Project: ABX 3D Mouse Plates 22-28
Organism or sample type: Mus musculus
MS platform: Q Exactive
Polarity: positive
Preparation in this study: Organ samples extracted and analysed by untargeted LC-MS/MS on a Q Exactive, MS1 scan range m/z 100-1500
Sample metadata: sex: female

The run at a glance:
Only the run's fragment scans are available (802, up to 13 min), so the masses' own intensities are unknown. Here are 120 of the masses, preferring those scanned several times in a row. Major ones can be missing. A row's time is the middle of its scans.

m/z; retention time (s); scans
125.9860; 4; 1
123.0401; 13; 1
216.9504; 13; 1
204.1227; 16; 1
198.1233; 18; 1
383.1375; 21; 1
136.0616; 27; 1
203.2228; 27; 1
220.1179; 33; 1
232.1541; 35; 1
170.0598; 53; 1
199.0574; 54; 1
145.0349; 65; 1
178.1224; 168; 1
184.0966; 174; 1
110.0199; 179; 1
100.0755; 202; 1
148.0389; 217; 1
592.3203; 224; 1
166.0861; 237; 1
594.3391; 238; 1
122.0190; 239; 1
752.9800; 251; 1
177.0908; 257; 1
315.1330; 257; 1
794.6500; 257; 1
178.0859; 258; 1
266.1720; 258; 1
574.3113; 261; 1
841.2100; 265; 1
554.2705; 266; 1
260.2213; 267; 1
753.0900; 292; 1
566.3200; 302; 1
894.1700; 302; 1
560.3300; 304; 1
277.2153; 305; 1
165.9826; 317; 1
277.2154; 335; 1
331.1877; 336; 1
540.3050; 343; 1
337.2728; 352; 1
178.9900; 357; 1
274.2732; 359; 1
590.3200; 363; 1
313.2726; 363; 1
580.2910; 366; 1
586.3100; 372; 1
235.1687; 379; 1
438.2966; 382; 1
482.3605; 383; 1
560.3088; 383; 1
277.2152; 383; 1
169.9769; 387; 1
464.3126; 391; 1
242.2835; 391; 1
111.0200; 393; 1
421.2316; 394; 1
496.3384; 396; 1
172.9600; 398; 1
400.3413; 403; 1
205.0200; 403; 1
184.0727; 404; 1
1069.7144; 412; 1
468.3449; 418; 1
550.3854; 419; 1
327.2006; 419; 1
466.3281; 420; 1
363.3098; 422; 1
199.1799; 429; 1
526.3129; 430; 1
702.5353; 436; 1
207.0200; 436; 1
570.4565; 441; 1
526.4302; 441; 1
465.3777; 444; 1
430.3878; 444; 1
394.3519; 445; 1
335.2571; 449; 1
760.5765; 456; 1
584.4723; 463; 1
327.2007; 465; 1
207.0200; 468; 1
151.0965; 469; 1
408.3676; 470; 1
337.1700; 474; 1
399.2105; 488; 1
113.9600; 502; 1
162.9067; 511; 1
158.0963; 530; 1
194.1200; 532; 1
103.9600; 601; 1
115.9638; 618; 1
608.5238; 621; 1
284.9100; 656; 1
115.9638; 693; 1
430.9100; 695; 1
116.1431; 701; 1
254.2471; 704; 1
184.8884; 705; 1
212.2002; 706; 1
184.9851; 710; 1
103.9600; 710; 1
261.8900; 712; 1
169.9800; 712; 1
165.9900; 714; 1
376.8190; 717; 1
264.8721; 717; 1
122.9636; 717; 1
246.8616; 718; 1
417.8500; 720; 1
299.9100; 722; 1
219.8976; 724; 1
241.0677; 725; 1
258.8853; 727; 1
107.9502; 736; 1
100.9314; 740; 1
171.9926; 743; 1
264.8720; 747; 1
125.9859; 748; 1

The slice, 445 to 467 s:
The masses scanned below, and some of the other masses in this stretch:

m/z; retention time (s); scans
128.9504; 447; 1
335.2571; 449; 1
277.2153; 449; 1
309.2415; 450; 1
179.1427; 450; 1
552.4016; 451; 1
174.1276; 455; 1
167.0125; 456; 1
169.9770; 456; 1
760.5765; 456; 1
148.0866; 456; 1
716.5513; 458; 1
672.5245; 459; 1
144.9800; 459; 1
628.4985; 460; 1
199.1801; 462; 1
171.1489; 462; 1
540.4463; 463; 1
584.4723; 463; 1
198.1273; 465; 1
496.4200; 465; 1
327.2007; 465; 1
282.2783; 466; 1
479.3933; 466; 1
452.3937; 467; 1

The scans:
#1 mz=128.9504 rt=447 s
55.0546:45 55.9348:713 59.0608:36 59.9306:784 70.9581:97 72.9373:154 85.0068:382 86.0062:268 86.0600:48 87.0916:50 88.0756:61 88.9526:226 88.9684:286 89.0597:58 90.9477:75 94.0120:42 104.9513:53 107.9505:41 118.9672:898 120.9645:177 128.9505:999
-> Reads as inorganic or metal-containing ion.

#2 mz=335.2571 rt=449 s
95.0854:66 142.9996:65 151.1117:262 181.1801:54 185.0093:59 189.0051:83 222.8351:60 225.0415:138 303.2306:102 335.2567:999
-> Best ion formula, uncertain: C21H35O3+.

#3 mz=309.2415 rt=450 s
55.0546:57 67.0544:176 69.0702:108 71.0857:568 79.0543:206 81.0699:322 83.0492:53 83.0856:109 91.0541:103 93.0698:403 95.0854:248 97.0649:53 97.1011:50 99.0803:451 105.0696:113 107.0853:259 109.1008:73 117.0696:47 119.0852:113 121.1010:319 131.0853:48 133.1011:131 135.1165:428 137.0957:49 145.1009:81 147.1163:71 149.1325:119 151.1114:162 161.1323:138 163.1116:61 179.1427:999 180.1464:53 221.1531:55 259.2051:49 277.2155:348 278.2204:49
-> Tentatively the lipid FA 18:3;O methyl ester (C19H32O3, [M+H]+).
Peaks:
  55.0546: C4H7+
  67.0544: C5H7+
  69.0702: C5H9+
  71.0857: C5H11+
  79.0543: C6H7+
  81.0699: C6H9+
  83.0492: C5H7O+
  83.0856: C6H11+
  91.0541: C7H7+
  93.0698: C7H9+
  95.0854: C7H11+
  97.0649: C6H9O+
  97.1011: C7H13+
  99.0803: C6H11O+
  105.0696: C8H9+
  107.0853: C8H11+
  109.1008: C8H13+
  117.0696: C9H9+
  119.0852: C9H11+
  121.1010: C9H13+
  131.0853: C10H11+
  133.1011: C10H13+
  135.1165: C10H15+
  137.0957: C9H13O+
  145.1009: C11H13+
  147.1163: C11H15+
  149.1325: C11H17+
  151.1114: C10H15O+
  161.1323: C12H17+
  163.1116: C11H15O+
  179.1427: C12H19O+
  221.1531: C14H21O2+ (C5H12O lost)
  259.2051: C18H27O+
  277.2155: C18H29O2+ (CH4O lost)

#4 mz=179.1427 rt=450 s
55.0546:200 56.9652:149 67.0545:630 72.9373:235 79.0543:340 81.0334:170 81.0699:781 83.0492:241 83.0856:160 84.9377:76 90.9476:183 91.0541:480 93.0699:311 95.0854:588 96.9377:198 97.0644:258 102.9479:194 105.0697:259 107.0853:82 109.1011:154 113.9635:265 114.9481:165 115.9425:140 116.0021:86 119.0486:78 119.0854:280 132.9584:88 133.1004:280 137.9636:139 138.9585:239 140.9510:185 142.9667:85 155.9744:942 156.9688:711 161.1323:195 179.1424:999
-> The ion is C12H19O+. May be an in-source fragment.
Peaks:
  55.0546: C4H7+
  67.0545: C5H7+
  79.0543: C6H7+
  81.0334: C5H5O+ (C7H14 lost)
  81.0699: C6H9+ (C6H10O lost)
  83.0492: C5H7O+ (C7H12 lost)
  83.0856: C6H11+ (C6H8O lost)
  91.0541: C7H7+ (C5H12O lost)
  93.0699: C7H9+ (C5H10O lost)
  95.0854: C7H11+ (C5H8O lost)
  97.0644: C6H9O+ (C6H10 lost)
  105.0697: C8H9+ (C4H10O lost)
  107.0853: C8H11+ (C4H8O lost)
  109.1011: C8H13+ (C4H6O lost)
  119.0854: C9H11+ (C3H8O lost)
  133.1004: C10H13+ (C2H6O lost)
  161.1323: C12H17+ (H2O lost)
  179.1424: precursor

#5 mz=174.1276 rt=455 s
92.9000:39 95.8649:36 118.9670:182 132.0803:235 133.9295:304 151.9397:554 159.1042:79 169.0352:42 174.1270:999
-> Best ion formula, uncertain: C12H16N+. A better scan would help confirm this.

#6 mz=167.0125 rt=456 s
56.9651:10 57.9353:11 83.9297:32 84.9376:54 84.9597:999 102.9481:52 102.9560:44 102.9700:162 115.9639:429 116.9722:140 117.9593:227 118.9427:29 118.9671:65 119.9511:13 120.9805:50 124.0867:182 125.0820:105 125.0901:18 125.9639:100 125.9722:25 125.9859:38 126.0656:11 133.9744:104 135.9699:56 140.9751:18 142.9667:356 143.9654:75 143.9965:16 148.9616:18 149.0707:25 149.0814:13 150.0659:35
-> Reads as inorganic or metal-containing ion.

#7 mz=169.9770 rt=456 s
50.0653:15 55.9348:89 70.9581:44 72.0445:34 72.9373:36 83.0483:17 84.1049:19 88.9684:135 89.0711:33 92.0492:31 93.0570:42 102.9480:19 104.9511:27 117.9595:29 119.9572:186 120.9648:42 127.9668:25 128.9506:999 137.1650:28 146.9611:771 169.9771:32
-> Reads as inorganic or metal-containing ion.

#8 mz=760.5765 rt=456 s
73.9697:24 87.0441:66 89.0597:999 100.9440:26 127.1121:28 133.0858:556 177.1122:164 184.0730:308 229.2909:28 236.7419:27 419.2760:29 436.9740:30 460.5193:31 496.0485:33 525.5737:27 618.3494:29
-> Low-mass fragments fit 133.0858 C6H13O3+, 89.0597 C4H9O2+, 87.0441 C4H7O2+. No formula scored well. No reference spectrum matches.

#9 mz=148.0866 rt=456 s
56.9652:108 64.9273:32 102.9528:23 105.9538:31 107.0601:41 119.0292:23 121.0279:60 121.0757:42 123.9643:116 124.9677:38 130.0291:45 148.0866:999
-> Best ion formula, uncertain: C8H10N3+.

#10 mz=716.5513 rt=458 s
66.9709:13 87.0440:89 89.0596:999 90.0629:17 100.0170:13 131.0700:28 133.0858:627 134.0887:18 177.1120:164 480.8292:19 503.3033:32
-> Ion C36H78NO12+, likely [M+NH4]+ of C36H74O12; structure open. Class: Organooxygen compounds.
Peaks:
  87.0440: C4H7O2+
  89.0596: C4H9O2+
  133.0858: C6H13O3+
  177.1120: C8H17O4+
Ranked candidates for C36H74O12 [M+NH4]+:
  CCCCCCCCCCCCCCOCCOCCOCCOCCOCCOCCOCCOCCOCCOCCOCCO, p=46%
  something else, p=54%

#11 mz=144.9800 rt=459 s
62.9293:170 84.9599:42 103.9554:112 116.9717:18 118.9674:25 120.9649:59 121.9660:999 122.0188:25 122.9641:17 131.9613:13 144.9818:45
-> Reads as inorganic or metal-containing ion.

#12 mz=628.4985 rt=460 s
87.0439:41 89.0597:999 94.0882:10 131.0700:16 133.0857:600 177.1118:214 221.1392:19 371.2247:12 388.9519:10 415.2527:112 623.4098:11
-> [M+NH4]+ of C32H66O10; a weak lead is CCCCCCCCCCCCCCOCCOCCOCCOCCOCCOCCOCCOCCOCCO or something close to it. Class: Organooxygen compounds.
Peaks:
  87.0439: C4H7O2+
  89.0597: C4H9O2+
  133.0857: C6H13O3+
  177.1118: C8H17O4+
  415.2527: C18H39O10+

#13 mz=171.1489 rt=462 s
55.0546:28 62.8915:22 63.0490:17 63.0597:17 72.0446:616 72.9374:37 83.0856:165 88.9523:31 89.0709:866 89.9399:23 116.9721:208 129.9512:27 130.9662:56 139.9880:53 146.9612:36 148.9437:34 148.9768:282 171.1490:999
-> [M+H]+ of C9H18N2O; best candidate, uncertain: 3-Cyclohexyl-1,1-dimethylurea, CN(C)C(=O)NC1CCCCC1.
Peaks:
  72.0446: C3H6NO+ (C6H13N lost)
  83.0856: C6H11+ (C3H8N2O lost)
  89.0709: C3H9N2O+ (C6H10 lost)
  171.1490: precursor
Ranked candidates for C9H18N2O [M+H]+:
  3-Cyclohexyl-1,1-dimethylurea, CN(C)C(=O)NC1CCCCC1, p=58%
  something else, p=42%

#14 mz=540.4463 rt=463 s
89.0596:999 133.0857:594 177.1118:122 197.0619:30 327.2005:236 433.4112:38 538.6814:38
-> [M+NH4]+ of C28H58O8; a weak lead is CCCCCCCCCCCCCCOCCOCCOCCOCCOCCOCCOCCO or something close to it. Class: Organooxygen compounds.
Peaks:
  327.2005: C14H31O8+

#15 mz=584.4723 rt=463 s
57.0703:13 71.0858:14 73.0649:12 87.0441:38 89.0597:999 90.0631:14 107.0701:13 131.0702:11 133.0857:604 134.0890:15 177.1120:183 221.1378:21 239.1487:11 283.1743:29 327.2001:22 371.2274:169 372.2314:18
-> [M+NH4]+ of C30H62O9; a weak lead is CCCCCCCCCCCCCCOCCOCCOCCOCCOCCOCCOCCOCCO or something close to it. Class: Organooxygen compounds.
Peaks:
  89.0597: C4H9O2+
  133.0857: C6H13O3+
  177.1120: C8H17O4+
  371.2274: C16H35O9+

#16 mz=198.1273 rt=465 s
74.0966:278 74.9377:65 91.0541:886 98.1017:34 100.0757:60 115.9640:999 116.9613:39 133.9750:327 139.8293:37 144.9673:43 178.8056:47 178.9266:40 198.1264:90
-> The ion is C14H16N+. Some main peaks are unassigned, so the spectrum may be mixed.

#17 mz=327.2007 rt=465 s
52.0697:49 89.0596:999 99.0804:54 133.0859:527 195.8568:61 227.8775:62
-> [M+H]+ of C14H30O8; best candidate, uncertain: heptaethylene glycol, OCCOCCOCCOCCOCCOCCOCCO. Class: Organooxygen compounds.
Peaks:
  89.0596: C4H9O2+
  99.0804: C6H11O+
  133.0859: C6H13O3+
Ranked candidates for C14H30O8 [M+H]+:
  heptaethylene glycol, OCCOCCOCCOCCOCCOCCOCCO, p=62%
  something else, p=38%

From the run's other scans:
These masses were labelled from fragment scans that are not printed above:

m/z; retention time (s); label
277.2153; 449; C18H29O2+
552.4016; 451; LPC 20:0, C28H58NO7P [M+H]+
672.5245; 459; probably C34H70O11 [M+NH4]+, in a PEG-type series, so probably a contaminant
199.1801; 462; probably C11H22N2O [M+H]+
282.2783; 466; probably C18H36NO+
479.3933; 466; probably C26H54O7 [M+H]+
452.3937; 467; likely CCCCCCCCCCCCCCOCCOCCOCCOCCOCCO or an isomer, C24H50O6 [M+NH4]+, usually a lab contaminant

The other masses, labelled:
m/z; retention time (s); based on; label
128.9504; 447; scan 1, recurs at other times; probably an inorganic or metal-containing ion (perhaps background, or a peak's tail)
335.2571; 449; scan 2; tentatively C21H35O3+
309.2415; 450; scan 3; tentatively FA 18:3;O methyl ester, C19H32O3 [M+H]+
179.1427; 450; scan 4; C12H19O+
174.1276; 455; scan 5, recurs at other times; tentatively C12H16N+ (perhaps background, or a peak's tail)
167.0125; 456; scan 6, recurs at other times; probably an inorganic or metal-containing ion (perhaps background, or a peak's tail)
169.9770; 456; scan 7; probably an inorganic or metal-containing ion
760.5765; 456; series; likely a PEG-type polymer or detergent, in a series with steps of C2H4O
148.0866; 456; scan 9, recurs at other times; tentatively C8H10N3+ (perhaps background, or a peak's tail)
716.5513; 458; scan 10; probably C36H74O12 [M+NH4]+, in a PEG-type series, so probably a contaminant
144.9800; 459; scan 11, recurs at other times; probably an inorganic or metal-containing ion (perhaps background, or a peak's tail)
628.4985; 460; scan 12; tentatively CCCCCCCCCCCCCCOCCOCCOCCOCCOCCOCCOCCOCCOCCO or an isomer, C32H66O10 [M+NH4]+, usually a lab contaminant
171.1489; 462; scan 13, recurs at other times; tentatively 3-Cyclohexyl-1,1-dimethylurea, C9H18N2O [M+H]+ (perhaps background, or a peak's tail)
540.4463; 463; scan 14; tentatively CCCCCCCCCCCCCCOCCOCCOCCOCCOCCOCCOCCO or an isomer, C28H58O8 [M+NH4]+, usually a lab contaminant
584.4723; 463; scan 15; tentatively CCCCCCCCCCCCCCOCCOCCOCCOCCOCCOCCOCCOCCO or an isomer, C30H62O9 [M+NH4]+, usually a lab contaminant
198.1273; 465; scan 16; probably C14H16N+ (the spectrum may be mixed)
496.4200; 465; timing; probably [M+NH4]+ of the molecule that gives 479.3933 (C26H54O7)
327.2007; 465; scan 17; tentatively heptaethylene glycol, C14H30O8 [M+H]+, usually a lab contaminant

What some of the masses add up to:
- At 466 s, 2 masses probably come from one molecule, C26H54O7: 479.3933 [M+H]+ and 496.4200 [M+NH4]+.